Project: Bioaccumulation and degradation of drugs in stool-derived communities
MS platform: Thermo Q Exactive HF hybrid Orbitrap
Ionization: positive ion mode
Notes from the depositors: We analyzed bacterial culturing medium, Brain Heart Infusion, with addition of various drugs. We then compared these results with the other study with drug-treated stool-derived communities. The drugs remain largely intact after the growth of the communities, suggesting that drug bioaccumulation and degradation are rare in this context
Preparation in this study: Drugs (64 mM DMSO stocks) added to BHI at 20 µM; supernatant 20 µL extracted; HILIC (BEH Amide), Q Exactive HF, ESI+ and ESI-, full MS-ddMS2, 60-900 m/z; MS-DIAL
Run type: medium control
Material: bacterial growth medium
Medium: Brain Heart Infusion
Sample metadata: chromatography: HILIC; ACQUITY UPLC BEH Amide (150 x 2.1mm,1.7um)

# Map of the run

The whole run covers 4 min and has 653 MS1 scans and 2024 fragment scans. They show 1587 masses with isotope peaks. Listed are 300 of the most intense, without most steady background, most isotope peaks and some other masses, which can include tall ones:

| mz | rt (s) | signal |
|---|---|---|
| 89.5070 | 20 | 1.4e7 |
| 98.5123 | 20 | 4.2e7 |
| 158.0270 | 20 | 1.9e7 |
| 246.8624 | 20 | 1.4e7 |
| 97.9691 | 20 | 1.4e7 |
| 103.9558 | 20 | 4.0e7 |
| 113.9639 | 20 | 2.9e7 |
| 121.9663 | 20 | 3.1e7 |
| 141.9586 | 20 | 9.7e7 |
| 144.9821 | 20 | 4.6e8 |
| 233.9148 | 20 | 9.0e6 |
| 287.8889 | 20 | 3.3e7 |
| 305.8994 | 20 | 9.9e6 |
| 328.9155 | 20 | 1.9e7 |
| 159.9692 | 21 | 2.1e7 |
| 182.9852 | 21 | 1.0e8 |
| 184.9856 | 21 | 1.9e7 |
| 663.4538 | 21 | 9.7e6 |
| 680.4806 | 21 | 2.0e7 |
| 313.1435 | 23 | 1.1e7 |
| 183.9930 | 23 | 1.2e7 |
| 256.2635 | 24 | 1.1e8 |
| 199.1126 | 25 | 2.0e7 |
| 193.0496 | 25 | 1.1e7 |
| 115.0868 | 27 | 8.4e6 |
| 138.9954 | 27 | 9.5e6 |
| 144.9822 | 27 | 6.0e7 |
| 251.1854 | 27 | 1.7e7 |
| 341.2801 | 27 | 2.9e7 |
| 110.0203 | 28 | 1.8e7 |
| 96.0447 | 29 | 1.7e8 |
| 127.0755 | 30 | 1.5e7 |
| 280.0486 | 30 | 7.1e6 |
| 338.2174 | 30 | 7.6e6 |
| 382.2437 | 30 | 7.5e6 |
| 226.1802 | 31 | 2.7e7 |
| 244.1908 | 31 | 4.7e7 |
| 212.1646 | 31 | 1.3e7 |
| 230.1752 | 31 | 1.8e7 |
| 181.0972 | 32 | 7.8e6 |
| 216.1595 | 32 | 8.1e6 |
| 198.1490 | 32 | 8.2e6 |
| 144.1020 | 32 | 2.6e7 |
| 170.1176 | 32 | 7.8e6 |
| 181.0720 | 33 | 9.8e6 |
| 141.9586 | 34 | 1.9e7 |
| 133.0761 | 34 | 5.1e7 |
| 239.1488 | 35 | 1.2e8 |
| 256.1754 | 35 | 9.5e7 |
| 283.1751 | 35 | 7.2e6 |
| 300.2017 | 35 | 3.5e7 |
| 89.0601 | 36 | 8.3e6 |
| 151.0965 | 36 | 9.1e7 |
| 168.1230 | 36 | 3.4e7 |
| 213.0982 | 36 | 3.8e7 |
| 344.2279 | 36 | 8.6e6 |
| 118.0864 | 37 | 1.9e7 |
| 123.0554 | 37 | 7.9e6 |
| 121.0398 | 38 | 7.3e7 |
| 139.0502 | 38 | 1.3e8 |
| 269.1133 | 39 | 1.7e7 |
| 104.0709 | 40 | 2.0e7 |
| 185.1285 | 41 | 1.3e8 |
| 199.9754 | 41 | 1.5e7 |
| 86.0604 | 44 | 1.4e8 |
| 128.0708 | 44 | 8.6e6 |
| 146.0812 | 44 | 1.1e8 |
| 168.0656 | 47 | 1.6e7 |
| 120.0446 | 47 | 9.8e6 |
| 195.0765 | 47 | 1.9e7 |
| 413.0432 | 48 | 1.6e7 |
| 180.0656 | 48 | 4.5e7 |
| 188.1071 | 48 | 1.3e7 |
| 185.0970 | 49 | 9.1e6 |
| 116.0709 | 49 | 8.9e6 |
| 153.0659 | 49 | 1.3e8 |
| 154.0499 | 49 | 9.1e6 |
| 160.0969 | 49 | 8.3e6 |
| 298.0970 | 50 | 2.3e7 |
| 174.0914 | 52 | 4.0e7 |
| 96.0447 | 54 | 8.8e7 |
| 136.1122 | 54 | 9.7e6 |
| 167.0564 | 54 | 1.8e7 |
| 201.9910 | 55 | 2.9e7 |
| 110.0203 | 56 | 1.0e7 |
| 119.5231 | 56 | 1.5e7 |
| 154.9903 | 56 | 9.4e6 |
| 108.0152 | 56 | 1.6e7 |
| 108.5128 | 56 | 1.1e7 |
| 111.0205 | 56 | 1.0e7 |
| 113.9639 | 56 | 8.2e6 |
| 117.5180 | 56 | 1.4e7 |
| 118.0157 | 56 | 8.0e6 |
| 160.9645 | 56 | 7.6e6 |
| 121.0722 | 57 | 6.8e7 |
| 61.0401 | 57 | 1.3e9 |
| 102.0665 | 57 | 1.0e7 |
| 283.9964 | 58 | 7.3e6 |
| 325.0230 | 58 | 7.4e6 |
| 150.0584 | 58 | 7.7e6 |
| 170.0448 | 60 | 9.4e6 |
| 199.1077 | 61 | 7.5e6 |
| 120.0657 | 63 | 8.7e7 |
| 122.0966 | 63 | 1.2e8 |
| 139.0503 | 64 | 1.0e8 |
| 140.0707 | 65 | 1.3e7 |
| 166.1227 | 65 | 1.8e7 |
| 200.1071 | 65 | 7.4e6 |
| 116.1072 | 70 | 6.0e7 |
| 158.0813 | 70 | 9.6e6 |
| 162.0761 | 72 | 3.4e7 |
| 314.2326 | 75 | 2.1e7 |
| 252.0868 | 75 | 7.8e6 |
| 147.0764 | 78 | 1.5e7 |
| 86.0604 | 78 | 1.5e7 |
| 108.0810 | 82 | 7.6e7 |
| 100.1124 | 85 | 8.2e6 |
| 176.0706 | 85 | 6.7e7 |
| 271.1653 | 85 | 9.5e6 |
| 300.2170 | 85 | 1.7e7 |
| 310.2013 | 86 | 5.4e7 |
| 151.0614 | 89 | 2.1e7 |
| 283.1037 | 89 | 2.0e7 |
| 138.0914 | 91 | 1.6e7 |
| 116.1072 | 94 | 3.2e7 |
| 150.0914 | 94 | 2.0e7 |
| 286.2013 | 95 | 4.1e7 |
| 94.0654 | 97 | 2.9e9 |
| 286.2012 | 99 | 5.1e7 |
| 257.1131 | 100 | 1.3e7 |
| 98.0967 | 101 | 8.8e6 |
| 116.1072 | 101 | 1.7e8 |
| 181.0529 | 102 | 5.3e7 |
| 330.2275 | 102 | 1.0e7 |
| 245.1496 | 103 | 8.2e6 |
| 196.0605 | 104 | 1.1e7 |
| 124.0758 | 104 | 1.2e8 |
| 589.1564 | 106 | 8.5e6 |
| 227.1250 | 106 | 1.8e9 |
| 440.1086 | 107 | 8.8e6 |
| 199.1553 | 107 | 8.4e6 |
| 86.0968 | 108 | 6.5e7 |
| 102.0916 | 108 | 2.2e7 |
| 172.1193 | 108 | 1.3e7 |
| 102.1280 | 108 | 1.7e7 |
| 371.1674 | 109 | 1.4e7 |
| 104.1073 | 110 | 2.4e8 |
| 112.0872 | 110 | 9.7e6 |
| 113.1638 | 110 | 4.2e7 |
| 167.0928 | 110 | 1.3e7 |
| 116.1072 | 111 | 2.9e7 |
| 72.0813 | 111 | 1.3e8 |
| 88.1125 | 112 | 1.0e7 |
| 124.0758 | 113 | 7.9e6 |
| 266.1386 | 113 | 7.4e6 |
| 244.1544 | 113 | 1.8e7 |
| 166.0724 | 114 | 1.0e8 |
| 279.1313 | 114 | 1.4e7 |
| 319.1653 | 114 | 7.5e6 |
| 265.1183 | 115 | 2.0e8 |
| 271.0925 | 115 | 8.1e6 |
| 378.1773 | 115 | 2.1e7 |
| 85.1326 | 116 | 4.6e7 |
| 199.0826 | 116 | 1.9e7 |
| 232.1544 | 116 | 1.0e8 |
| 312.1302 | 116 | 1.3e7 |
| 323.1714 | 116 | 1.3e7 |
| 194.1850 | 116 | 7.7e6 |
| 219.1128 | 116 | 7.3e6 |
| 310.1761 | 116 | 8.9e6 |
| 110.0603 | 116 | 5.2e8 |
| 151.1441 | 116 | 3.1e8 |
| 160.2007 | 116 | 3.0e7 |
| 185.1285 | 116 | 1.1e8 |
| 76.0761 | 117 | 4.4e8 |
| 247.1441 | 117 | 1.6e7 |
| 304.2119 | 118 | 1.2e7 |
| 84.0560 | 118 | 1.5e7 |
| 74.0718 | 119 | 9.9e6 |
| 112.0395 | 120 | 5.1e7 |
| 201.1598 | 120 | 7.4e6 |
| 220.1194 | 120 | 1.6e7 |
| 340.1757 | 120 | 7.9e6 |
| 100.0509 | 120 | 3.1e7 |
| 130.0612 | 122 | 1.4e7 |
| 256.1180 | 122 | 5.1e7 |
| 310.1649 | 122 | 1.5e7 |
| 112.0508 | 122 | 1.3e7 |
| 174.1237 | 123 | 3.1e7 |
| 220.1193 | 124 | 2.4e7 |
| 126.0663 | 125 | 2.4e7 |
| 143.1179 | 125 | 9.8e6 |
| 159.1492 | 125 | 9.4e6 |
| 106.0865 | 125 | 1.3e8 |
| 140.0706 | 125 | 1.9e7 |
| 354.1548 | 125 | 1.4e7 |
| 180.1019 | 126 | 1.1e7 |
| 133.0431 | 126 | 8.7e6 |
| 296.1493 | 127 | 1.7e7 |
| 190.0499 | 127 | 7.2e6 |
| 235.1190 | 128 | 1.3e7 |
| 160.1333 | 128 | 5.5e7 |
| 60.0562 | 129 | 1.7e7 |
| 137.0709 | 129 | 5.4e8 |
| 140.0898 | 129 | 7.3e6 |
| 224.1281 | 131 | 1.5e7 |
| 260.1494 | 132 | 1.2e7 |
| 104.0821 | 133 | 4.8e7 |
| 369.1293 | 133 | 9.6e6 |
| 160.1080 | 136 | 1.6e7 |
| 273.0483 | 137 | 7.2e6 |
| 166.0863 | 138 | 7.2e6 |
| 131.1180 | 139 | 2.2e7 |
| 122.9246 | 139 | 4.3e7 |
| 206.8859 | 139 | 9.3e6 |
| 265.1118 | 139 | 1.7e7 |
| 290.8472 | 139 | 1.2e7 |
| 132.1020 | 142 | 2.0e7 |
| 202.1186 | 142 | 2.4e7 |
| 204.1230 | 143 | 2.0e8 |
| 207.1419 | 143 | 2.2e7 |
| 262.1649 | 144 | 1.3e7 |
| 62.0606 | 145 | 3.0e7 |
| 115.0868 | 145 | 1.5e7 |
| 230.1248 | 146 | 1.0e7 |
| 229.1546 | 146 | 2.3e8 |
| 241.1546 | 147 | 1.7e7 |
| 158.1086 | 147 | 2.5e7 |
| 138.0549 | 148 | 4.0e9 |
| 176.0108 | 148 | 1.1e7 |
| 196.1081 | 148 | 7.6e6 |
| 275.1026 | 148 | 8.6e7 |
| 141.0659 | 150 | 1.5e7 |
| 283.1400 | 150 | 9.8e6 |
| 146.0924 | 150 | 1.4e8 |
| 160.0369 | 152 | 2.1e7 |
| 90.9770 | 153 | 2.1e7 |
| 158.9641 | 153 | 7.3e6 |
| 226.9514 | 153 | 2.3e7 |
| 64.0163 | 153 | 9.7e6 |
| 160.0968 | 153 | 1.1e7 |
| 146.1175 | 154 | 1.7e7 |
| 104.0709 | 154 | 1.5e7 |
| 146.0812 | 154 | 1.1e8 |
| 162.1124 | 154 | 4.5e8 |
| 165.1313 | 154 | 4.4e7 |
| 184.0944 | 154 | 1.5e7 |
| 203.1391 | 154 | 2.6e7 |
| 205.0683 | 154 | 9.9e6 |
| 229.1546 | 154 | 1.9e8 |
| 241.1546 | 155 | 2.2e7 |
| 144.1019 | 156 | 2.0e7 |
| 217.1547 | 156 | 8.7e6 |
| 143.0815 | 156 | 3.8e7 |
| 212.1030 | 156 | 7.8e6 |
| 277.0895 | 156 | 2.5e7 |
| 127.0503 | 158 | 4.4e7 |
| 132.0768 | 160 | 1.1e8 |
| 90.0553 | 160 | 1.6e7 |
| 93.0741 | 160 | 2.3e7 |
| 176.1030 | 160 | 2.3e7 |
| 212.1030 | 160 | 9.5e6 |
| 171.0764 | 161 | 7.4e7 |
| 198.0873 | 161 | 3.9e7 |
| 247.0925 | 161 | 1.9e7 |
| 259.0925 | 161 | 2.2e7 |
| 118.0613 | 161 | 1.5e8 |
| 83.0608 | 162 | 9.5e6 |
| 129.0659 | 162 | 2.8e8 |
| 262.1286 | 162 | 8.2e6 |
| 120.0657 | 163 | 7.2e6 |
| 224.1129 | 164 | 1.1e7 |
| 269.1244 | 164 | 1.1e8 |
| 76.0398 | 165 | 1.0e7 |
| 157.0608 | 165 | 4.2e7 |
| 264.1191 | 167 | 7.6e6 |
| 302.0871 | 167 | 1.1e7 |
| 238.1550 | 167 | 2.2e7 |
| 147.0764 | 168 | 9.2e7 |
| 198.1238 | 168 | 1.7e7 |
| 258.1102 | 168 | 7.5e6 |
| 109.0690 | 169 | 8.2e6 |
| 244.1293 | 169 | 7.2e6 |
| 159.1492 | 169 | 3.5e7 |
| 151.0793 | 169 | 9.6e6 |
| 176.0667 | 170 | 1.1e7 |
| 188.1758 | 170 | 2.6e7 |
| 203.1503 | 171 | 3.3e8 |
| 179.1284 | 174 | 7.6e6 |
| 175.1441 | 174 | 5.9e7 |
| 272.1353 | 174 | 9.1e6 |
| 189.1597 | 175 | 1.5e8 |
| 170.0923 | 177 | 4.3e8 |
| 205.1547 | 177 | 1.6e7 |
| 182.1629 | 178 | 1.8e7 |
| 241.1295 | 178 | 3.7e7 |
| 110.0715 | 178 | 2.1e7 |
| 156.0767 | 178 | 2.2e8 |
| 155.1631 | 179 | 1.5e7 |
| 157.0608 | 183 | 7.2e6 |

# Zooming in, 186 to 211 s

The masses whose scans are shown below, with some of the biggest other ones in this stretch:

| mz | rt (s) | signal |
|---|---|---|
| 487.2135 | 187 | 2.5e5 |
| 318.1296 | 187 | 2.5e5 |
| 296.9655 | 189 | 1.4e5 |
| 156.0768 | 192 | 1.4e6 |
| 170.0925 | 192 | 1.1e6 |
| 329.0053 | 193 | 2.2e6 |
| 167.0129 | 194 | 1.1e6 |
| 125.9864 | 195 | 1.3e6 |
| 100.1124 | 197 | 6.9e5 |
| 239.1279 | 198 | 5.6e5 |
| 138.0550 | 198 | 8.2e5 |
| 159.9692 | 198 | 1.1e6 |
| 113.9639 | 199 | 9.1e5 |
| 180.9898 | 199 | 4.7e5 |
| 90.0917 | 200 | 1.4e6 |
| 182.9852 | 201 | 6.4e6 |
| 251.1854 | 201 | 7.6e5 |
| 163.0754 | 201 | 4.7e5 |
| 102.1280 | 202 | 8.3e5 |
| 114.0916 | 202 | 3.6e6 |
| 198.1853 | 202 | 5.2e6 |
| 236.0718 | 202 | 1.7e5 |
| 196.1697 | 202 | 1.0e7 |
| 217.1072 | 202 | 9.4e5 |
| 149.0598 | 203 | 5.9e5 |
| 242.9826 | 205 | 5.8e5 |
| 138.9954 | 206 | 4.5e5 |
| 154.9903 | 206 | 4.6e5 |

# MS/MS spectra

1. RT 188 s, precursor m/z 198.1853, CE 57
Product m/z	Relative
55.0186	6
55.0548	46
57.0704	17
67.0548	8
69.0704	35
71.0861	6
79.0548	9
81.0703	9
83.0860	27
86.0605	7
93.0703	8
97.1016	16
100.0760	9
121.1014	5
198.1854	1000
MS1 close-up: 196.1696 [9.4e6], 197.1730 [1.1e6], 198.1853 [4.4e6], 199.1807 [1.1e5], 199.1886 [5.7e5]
Azacyclotridecan-2-one, C12H23NO, [M+H]+, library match (level 2). SMILES O=C1CCCCCCCCCCCN1 Could also be N-Octyl-2-pyrrolidone (CCCCCCCCN1CCCC1=O).
Peak formulas, by exact mass: m/z 198.1854 precursor; m/z 121.1014 C9H13+; m/z 100.0760 C5H10NO+ (loss of C7H14); m/z 97.1016 C7H13+; m/z 93.0703 C7H9+; m/z 86.0605 C4H8NO+; m/z 83.0860 C6H11+; m/z 81.0703 C6H9+; m/z 79.0548 C6H7+; m/z 71.0861 C5H11+; m/z 69.0704 C5H9+; m/z 67.0548 C5H7+; m/z 57.0704 C4H9+; m/z 55.0548 C4H7+

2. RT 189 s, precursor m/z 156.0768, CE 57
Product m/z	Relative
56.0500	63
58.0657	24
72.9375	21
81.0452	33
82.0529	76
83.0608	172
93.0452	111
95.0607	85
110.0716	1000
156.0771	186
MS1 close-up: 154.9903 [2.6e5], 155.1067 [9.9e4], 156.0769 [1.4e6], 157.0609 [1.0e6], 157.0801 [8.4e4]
Putatively histidine (C6H9N3O2, [M+H]+): NC(Cc1cnc[nH]1)C(=O)O Isomers are not excluded. Belongs to Organic acids and derivatives / Carboxylic acids and derivatives.
Peak formulas, by exact mass: m/z 156.0771 precursor; m/z 110.0716 C5H8N3+ histidine immonium; m/z 95.0607 C5H7N2+ (loss of CH3NO2); m/z 93.0452 C5H5N2+ (loss of CH5NO2); m/z 83.0608 C4H7N2+ from *Cc1cnc[nH]1; m/z 81.0452 C4H5N2+ from *Cc1cnc[nH]1; m/z 56.0500 C3H6N+

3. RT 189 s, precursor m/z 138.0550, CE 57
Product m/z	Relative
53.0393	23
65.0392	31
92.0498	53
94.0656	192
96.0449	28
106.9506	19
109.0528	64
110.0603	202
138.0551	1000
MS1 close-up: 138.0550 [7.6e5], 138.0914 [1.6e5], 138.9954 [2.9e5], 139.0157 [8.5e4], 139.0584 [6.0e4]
The ion is C7H8NO2+. Confidence 1.00. Likely class: Pyridines and derivatives.
Peak formulas, by exact mass: m/z 138.0551 precursor; m/z 110.0603 C6H8NO+ (loss of CO); m/z 109.0528 C6H7NO+•; m/z 96.0449 C5H6NO+ (loss of C2H2O); m/z 94.0656 C6H8N+ (loss of CO2); m/z 92.0498 C6H6N+ (loss of CH2O2); m/z 65.0392 C5H5+ (loss of C2H3NO2); m/z 53.0393 C4H5+ (loss of C3H3NO2)

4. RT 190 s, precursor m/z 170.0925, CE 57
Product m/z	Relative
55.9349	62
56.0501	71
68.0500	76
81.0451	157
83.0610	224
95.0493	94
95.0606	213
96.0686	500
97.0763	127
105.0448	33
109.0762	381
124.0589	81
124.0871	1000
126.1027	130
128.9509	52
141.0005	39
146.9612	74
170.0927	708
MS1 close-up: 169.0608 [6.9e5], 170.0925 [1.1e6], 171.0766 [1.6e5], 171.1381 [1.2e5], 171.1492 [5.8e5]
Level 3: C7H11N3O2 | [M+H]+ | 1-Methyl-L-histidine or isomer | Cn1cnc(CC(N)C(=O)O)c1 Alternative with the same formula: alpha-Methylhistidine (CC(N)(Cc1c[nH]cn1)C(=O)O). Compound class: Carboxylic acids and derivatives.
Peak formulas, by exact mass: m/z 170.0927 precursor; m/z 126.1027 C6H12N3+ (loss of CO2); m/z 124.0871 C6H10N3+ (loss of CH2O2); m/z 109.0762 C6H9N2+ (loss of CH3NO2); m/z 97.0763 C5H9N2+ (loss of C2H3NO2); m/z 95.0606 C5H7N2+ (loss of C2H5NO2); m/z 83.0610 C4H7N2+ (loss of C3H5NO2); m/z 68.0500 C4H6N+; m/z 56.0501 C3H6N+

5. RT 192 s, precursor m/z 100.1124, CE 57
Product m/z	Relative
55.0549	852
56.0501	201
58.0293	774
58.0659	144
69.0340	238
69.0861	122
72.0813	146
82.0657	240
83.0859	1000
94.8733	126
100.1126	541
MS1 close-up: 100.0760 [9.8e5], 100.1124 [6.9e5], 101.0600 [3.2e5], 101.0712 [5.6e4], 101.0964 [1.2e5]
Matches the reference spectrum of Cyclohexylamine. Formula C6H13N, ion [M+H]+, structure NC1CCCCC1. No standard was run, so an isomer is possible. Compound class: Organonitrogen compounds.
Peak formulas, by exact mass: m/z 100.1126 precursor; m/z 83.0859 C6H11+ (loss of NH3); m/z 55.0549 C4H7+ (loss of C2H7N)

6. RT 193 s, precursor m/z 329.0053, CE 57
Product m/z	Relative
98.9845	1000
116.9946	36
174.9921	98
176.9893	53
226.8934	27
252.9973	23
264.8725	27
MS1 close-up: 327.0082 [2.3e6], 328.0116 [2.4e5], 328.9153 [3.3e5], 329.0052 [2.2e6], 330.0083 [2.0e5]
Best ion formula, uncertain: C9H19Cl3O4P+. Confidence 0.86. Likely class: Organic phosphoric acids and derivatives. The selected precursor is its M+2 isotope peak.

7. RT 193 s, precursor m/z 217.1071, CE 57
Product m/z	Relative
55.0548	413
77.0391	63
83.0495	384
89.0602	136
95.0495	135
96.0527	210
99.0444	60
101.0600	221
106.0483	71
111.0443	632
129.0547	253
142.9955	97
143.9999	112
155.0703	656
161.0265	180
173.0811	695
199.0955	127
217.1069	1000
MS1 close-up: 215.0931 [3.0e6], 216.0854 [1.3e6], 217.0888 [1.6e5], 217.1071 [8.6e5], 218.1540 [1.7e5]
Likely formula C10H16O5 ([M+H]+, ion C10H17O5+). Confidence 0.76.
Peak formulas, by exact mass: m/z 217.1069 precursor; m/z 173.0811 C8H13O4+ (loss of C2H4O); m/z 155.0703 C8H11O3+ (loss of C2H6O2); m/z 129.0547 C6H9O3+ (loss of C4H8O2); m/z 111.0443 C6H7O2+; m/z 101.0600 C5H9O2+; m/z 99.0444 C5H7O2+; m/z 95.0495 C6H7O+; m/z 89.0602 C4H9O2+; m/z 83.0495 C5H7O+; m/z 77.0391 C6H5+; m/z 55.0548 C4H7+

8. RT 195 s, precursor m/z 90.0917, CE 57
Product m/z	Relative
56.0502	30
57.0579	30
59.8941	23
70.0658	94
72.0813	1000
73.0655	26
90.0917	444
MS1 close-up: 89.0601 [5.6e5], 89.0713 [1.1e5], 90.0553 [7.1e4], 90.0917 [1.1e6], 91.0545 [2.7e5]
Likely formula C4H11NO ([M+H]+, ion C4H12NO+). Confidence 0.82.
Chance of each structure for C4H11NO [M+H]+: Dimethylethanolamine, CN(C)CCO (0.48); 2-(ethylamino)ethanol, CCNCCO (0.04); none of these (0.48)
Peak formulas, by exact mass: m/z 90.0917 precursor; m/z 72.0813 C4H10N+ (loss of H2O)

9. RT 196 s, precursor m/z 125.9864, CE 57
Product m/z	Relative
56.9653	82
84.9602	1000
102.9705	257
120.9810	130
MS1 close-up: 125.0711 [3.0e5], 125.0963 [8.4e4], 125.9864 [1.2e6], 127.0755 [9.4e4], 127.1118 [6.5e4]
Likely calcium adduct ion: CaC3H4NO2+. Confidence 0.65.

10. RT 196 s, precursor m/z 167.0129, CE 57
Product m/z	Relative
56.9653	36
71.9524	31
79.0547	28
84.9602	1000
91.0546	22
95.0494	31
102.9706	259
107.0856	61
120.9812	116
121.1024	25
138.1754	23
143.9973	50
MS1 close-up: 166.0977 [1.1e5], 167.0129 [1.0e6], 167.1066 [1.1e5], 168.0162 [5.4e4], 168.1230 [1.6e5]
Likely inorganic or metal-containing ion. Confidence 0.80.

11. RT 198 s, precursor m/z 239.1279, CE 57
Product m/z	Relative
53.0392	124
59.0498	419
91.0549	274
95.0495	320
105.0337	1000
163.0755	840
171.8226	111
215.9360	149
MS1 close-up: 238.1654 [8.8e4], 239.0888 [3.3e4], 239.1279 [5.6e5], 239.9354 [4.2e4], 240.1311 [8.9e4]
Likely formula C13H18O4 ([M+H]+, ion C13H19O4+). Confidence 0.95.
Chance of each structure for C13H18O4 [M+H]+: 2-[2-(2-methoxyethoxy)ethoxy]-1-phenylethanone, COCCOCCOCC(=O)c1ccccc1 (0.14); 1-(2-hydroxypropoxy)propan-2-yl benzoate, CC(O)COCC(C)OC(=O)c1ccccc1 (0.09); none of these (0.77)
Peak formulas, by exact mass: m/z 163.0755 C10H11O2+ (loss of C3H8O2); m/z 105.0337 C7H5O+; m/z 95.0495 C6H7O+; m/z 91.0549 C7H7+; m/z 59.0498 C3H7O+; m/z 53.0392 C4H5+

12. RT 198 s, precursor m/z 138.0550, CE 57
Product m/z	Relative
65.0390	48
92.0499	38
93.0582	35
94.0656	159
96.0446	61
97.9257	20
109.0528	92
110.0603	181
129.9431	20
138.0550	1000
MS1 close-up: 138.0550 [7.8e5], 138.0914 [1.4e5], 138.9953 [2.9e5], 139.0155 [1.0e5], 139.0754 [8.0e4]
The ion is C7H8NO2+. Confidence 1.00. Likely class: Pyridines and derivatives.
Peak formulas, by exact mass: m/z 138.0550 precursor; m/z 110.0603 C6H8NO+ (loss of CO); m/z 109.0528 C6H7NO+•; m/z 96.0446 C5H6NO+ (loss of C2H2O); m/z 94.0656 C6H8N+ (loss of CO2); m/z 93.0582 C6H7N+•; m/z 92.0499 C6H6N+ (loss of CH2O2); m/z 65.0390 C5H5+ (loss of C2H3NO2)

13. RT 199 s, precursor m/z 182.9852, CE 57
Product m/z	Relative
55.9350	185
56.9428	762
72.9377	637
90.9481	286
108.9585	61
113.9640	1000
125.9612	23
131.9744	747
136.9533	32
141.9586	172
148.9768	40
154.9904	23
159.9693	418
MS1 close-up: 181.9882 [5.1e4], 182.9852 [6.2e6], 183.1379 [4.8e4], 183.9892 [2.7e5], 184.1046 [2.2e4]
Likely inorganic or metal-containing ion. Confidence 0.80.

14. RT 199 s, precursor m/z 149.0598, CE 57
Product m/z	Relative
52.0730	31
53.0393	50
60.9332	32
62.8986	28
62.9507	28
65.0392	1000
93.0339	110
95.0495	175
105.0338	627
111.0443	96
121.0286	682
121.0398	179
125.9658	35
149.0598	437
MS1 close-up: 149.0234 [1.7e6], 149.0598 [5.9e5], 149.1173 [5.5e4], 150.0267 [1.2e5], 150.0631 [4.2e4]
The ion is C9H9O2+. Confidence 1.00.
Chance of each structure for C9H10O3 [M+H-H2O]+: Ethyl salicylate, CCOC(=O)c1ccccc1O (0.36); 2-Ethoxybenzoic acid, CCOc1ccccc1C(=O)O (0.03); none of these (0.61)
Peak formulas, by exact mass: m/z 149.0598 precursor; m/z 121.0286 C7H5O2+ (loss of C2H4); m/z 111.0443 C6H7O2+ (loss of C3H2); m/z 105.0338 C7H5O+ (loss of C2H4O); m/z 95.0495 C6H7O+ (loss of C3H2O); m/z 93.0339 C6H5O+ (loss of C3H4O); m/z 65.0392 C5H5+ (loss of C4H4O2); m/z 53.0393 C4H5+ (loss of C5H4O2)

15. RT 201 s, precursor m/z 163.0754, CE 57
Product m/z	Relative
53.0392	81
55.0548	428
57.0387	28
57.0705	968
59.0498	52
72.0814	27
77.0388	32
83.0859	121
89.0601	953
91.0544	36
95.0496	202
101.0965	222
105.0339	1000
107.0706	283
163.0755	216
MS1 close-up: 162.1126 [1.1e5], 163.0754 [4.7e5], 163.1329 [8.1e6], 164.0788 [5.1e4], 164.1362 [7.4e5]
The ion is C10H11O2+. May be an in-source fragment. The spectrum may be mixed.

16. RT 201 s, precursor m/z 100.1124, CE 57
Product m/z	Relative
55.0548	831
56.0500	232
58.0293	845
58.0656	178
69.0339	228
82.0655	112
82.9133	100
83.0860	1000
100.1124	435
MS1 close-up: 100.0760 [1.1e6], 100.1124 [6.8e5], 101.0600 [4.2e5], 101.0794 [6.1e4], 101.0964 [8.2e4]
Level 2: Cyclohexylamine | C6H13N | [M+H]+ | NC1CCCCC1. Class: Organic nitrogen compounds / Organonitrogen compounds.
Peak formulas, by exact mass: m/z 100.1124 precursor; m/z 83.0860 C6H11+ (loss of NH3); m/z 55.0548 C4H7+ (loss of C2H7N)

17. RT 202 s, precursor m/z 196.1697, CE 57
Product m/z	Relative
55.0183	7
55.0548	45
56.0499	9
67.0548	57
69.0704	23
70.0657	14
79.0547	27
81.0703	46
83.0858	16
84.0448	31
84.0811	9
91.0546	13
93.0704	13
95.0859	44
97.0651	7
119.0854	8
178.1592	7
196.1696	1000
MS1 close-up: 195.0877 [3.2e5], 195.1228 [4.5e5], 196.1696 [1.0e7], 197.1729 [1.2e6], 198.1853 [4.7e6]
Likely formula C12H21NO ([M+H]+, ion C12H22NO+). Confidence 0.75.
Chance of each structure for C12H21NO [M+H]+: 5-[(E)-oct-1-enyl]pyrrolidin-2-one, CCCCCCC=CC1CCC(=O)N1 (0.16); none of these (0.84)
Peak formulas, by exact mass: m/z 196.1696 precursor; m/z 178.1592 C12H20N+ (loss of H2O); m/z 119.0854 C9H11+; m/z 97.0651 C6H9O+ (loss of C6H13N); m/z 95.0859 C7H11+; m/z 93.0704 C7H9+; m/z 91.0546 C7H7+; m/z 84.0811 C5H10N+; m/z 84.0448 C4H6NO+; m/z 83.0858 C6H11+; m/z 81.0703 C6H9+; m/z 79.0547 C6H7+; m/z 70.0657 C4H8N+; m/z 69.0704 C5H9+; m/z 67.0548 C5H7+; m/z 56.0499 C3H6N+; m/z 55.0548 C4H7+; m/z 55.0183 C3H3O+

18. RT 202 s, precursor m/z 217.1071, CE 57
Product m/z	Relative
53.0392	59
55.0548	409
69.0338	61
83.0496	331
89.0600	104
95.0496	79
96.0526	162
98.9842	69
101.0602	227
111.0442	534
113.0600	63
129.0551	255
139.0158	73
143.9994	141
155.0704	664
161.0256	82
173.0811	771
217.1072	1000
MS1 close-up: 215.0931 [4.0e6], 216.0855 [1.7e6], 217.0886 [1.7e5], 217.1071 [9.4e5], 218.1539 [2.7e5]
Likely formula C10H16O5 ([M+H]+, ion C10H17O5+). Confidence 0.77.
Peak formulas, by exact mass: m/z 217.1072 precursor; m/z 173.0811 C8H13O4+ (loss of C2H4O); m/z 155.0704 C8H11O3+ (loss of C2H6O2); m/z 129.0551 C6H9O3+ (loss of C4H8O2); m/z 113.0600 C6H9O2+; m/z 111.0442 C6H7O2+; m/z 101.0602 C5H9O2+; m/z 95.0496 C6H7O+; m/z 89.0600 C4H9O2+; m/z 83.0496 C5H7O+; m/z 69.0338 C4H5O+; m/z 55.0548 C4H7+; m/z 53.0392 C4H5+

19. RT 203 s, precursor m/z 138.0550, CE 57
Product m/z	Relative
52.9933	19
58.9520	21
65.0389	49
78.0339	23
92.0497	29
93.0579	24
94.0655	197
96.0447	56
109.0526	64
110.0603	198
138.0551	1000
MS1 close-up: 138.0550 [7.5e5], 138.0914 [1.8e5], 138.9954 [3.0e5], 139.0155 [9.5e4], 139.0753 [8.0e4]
The ion is C7H8NO2+. Confidence 1.00. Likely class: Pyridines and derivatives.
Peak formulas, by exact mass: m/z 138.0551 precursor; m/z 110.0603 C6H8NO+ (loss of CO); m/z 109.0526 C6H7NO+•; m/z 96.0447 C5H6NO+ (loss of C2H2O); m/z 94.0655 C6H8N+ (loss of CO2); m/z 93.0579 C6H7N+•; m/z 92.0497 C6H6N+ (loss of CH2O2); m/z 78.0339 C5H4N+ (loss of C2H4O2); m/z 65.0389 C5H5+ (loss of C2H3NO2)

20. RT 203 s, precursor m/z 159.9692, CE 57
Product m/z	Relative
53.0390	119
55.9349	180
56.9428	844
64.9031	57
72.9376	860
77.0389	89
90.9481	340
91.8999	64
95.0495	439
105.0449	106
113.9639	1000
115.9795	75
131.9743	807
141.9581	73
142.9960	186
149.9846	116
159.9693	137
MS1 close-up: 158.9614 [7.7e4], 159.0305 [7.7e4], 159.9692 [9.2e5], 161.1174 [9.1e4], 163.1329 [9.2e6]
Likely iron adduct ion: FeC3H6NO3+. Confidence 0.97.

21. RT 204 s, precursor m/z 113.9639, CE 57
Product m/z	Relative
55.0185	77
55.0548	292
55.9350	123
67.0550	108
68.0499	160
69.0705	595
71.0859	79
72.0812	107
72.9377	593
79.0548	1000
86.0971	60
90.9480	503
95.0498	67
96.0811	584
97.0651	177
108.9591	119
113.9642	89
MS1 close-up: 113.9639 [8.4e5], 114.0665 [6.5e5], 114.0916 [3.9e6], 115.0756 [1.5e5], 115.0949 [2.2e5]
Likely iron adduct ion: FeC2H4NO+. Confidence 0.93. The spectrum may be mixed.

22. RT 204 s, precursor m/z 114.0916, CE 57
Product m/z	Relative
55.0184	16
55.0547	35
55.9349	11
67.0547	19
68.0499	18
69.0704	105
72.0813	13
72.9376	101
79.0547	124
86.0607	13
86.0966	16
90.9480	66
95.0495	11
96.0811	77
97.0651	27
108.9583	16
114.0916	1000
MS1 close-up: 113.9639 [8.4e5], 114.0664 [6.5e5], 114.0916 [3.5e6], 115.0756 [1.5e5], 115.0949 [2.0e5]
The ion is C6H12NO+. Confidence 1.00.
Peak formulas, by exact mass: m/z 114.0916 precursor; m/z 97.0651 C6H9O+ (loss of NH3); m/z 96.0811 C6H10N+ (loss of H2O); m/z 86.0966 C5H12N+ (loss of CO); m/z 86.0607 C4H8NO+ (loss of C2H4); m/z 79.0547 C6H7+ (loss of H2O + NH3); m/z 72.0813 C4H10N+ (loss of C2H2O); m/z 69.0704 C5H9+ (loss of CH3NO); m/z 68.0499 C4H6N+ (loss of C2H6O); m/z 67.0547 C5H7+ (loss of CH5NO); m/z 55.0547 C4H7+ (loss of C2H5NO); m/z 55.0184 C3H3O+ (loss of C3H9N)

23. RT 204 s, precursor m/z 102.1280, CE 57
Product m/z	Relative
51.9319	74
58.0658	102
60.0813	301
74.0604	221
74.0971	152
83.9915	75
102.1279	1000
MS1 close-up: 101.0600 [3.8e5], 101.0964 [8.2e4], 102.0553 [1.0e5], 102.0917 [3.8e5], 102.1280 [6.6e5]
The ion is C6H16N+. Confidence 1.00. Likely class: Organonitrogen compounds.
Peak formulas, by exact mass: m/z 102.1279 precursor; m/z 74.0971 C4H12N+ (loss of C2H4); m/z 60.0813 C3H10N+ (loss of C3H6); m/z 58.0658 C3H8N+ (loss of C3H8)

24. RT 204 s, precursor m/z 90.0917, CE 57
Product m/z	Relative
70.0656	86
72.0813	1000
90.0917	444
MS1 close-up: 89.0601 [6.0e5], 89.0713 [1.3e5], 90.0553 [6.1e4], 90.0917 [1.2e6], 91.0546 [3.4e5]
[M+H]+ of C4H11NO; a weak lead is Dimethylethanolamine, CN(C)CCO or something close to it. Confidence 0.52. Likely class: Organonitrogen compounds.
Chance of each structure for C4H11NO [M+H]+: Dimethylethanolamine, CN(C)CCO (0.45); none of these (0.55)
Peak formulas, by exact mass: m/z 90.0917 precursor; m/z 72.0813 C4H10N+ (loss of H2O)

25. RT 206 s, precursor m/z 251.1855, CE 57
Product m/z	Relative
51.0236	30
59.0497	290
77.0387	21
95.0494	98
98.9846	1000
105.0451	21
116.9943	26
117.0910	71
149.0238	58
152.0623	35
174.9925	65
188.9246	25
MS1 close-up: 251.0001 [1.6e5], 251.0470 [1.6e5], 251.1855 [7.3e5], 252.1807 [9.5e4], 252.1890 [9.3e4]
Likely formula C12H26O5 ([M+H]+, ion C12H27O5+). Some main peaks are unassigned, so the spectrum may be mixed.

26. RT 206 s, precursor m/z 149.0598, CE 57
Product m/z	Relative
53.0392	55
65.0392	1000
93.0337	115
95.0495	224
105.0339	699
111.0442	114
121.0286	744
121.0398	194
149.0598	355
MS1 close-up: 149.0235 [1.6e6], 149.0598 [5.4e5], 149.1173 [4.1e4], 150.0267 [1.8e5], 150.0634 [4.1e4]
The ion is C9H9O2+. Confidence 1.00.
Chance of each structure for C9H10O3 [M+H-H2O]+: Ethyl salicylate, CCOC(=O)c1ccccc1O (0.36); 2-Ethoxybenzoic acid, CCOc1ccccc1C(=O)O (0.03); none of these (0.61)
Peak formulas, by exact mass: m/z 149.0598 precursor; m/z 121.0286 C7H5O2+ (loss of C2H4); m/z 111.0442 C6H7O2+ (loss of C3H2); m/z 105.0339 C7H5O+ (loss of C2H4O); m/z 95.0495 C6H7O+ (loss of C3H2O); m/z 93.0337 C6H5O+ (loss of C3H4O); m/z 65.0392 C5H5+ (loss of C4H4O2); m/z 53.0392 C4H5+ (loss of C5H4O2)

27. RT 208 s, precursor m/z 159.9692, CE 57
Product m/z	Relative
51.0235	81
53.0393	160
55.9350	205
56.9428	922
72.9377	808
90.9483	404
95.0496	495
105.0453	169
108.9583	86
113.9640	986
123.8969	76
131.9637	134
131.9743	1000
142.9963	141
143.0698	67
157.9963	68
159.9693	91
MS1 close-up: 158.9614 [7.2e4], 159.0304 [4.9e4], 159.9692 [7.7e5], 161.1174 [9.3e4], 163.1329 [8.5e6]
Likely iron adduct ion: FeC3H6NO3+. Confidence 0.97.

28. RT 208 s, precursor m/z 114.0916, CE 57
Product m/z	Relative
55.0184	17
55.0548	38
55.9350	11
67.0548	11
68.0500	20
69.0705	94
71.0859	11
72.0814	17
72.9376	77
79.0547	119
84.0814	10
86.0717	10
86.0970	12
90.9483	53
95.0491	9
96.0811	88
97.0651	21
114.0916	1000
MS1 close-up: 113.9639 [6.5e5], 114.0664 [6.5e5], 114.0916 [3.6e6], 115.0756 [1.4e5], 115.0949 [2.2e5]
The ion is C6H12NO+. Confidence 1.00.
Peak formulas, by exact mass: m/z 114.0916 precursor; m/z 97.0651 C6H9O+ (loss of NH3); m/z 96.0811 C6H10N+ (loss of H2O); m/z 86.0970 C5H12N+ (loss of CO); m/z 84.0814 C5H10N+ (loss of CH2O); m/z 79.0547 C6H7+ (loss of H2O + NH3); m/z 72.0814 C4H10N+ (loss of C2H2O); m/z 71.0859 C5H11+ (loss of HNCO); m/z 69.0705 C5H9+ (loss of CH3NO); m/z 68.0500 C4H6N+ (loss of C2H6O); m/z 67.0548 C5H7+ (loss of CH5NO); m/z 55.0548 C4H7+ (loss of C2H5NO); m/z 55.0184 C3H3O+ (loss of C3H9N)

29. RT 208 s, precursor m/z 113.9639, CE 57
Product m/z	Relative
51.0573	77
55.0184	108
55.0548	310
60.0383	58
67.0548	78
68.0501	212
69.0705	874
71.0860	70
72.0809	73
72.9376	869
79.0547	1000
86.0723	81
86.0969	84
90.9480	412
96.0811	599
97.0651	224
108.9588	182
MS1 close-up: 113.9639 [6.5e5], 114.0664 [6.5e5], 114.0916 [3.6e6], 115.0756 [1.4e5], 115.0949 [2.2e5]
Likely iron adduct ion: FeC2H4NO+. Confidence 0.97. The spectrum may be mixed.

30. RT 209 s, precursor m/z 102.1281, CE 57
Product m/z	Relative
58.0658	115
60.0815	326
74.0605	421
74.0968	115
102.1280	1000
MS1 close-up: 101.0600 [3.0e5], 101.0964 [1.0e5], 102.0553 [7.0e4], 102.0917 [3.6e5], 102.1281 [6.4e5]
Best ion formula, uncertain: C6H16N+. Confidence 0.55.
Peak formulas, by exact mass: m/z 102.1280 precursor; m/z 74.0968 C4H12N+ (loss of C2H4); m/z 60.0815 C3H10N+ (loss of C3H6); m/z 58.0658 C3H8N+ (loss of C3H8)

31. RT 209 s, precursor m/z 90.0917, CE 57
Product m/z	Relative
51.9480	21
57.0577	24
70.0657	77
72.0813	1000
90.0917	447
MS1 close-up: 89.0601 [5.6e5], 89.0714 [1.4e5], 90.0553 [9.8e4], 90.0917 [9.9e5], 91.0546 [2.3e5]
[M+H]+ of C4H11NO; a weak lead is Dimethylethanolamine, CN(C)CCO or something close to it. Confidence 0.52. Likely class: Organonitrogen compounds.
Chance of each structure for C4H11NO [M+H]+: Dimethylethanolamine, CN(C)CCO (0.45); none of these (0.55)
Peak formulas, by exact mass: m/z 90.0917 precursor; m/z 72.0813 C4H10N+ (loss of H2O)

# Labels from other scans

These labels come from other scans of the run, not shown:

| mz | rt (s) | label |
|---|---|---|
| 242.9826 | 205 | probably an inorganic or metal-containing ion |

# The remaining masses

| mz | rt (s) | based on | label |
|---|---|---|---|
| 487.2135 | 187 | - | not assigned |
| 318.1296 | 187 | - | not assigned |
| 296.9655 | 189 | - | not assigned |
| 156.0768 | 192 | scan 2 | putatively histidine, C6H9N3O2 [M+H]+ |
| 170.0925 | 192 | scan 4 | tentatively 1-Methyl-L-histidine or an isomer, C7H11N3O2 [M+H]+ |
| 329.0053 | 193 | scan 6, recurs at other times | perhaps an isotope peak of C9H19Cl3O4P+ (perhaps background, or a peak's tail) |
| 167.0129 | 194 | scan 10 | probably an inorganic or metal-containing ion |
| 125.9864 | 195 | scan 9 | probably a calcium adduct ion |
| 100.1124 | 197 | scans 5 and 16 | putatively Cyclohexylamine, C6H13N [M+H]+, usually a lab contaminant |
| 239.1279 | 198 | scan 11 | probably C13H18O4 [M+H]+ |
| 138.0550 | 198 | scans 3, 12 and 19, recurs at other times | C7H8NO2+ (perhaps background, or a peak's tail) |
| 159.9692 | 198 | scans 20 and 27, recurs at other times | probably an iron adduct ion (perhaps background, or a peak's tail) |
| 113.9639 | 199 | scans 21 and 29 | probably an iron adduct ion |
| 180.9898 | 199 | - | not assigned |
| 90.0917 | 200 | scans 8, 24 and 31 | tentatively Dimethylethanolamine or an isomer, C4H11NO [M+H]+ |
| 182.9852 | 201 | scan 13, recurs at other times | probably an inorganic or metal-containing ion (perhaps background, or a peak's tail) |
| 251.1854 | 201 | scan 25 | probably C12H26O5 [M+H]+ (the spectrum may be mixed) |
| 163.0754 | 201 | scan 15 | probably C10H11O2+ (the spectrum may be mixed) |
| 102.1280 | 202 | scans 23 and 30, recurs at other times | C6H16N+ (perhaps background, or a peak's tail) |
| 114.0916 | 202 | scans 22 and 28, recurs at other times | C6H12NO+ (perhaps background, or a peak's tail) |
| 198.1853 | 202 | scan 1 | putatively Azacyclotridecan-2-one or an isomer, C12H23NO [M+H]+, usually a lab contaminant |
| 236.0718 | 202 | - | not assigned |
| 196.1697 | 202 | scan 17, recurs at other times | probably C12H21NO [M+H]+ (perhaps background, or a peak's tail) |
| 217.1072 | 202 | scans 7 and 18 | probably C10H16O5 [M+H]+ |
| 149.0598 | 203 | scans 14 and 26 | C9H9O2+ |
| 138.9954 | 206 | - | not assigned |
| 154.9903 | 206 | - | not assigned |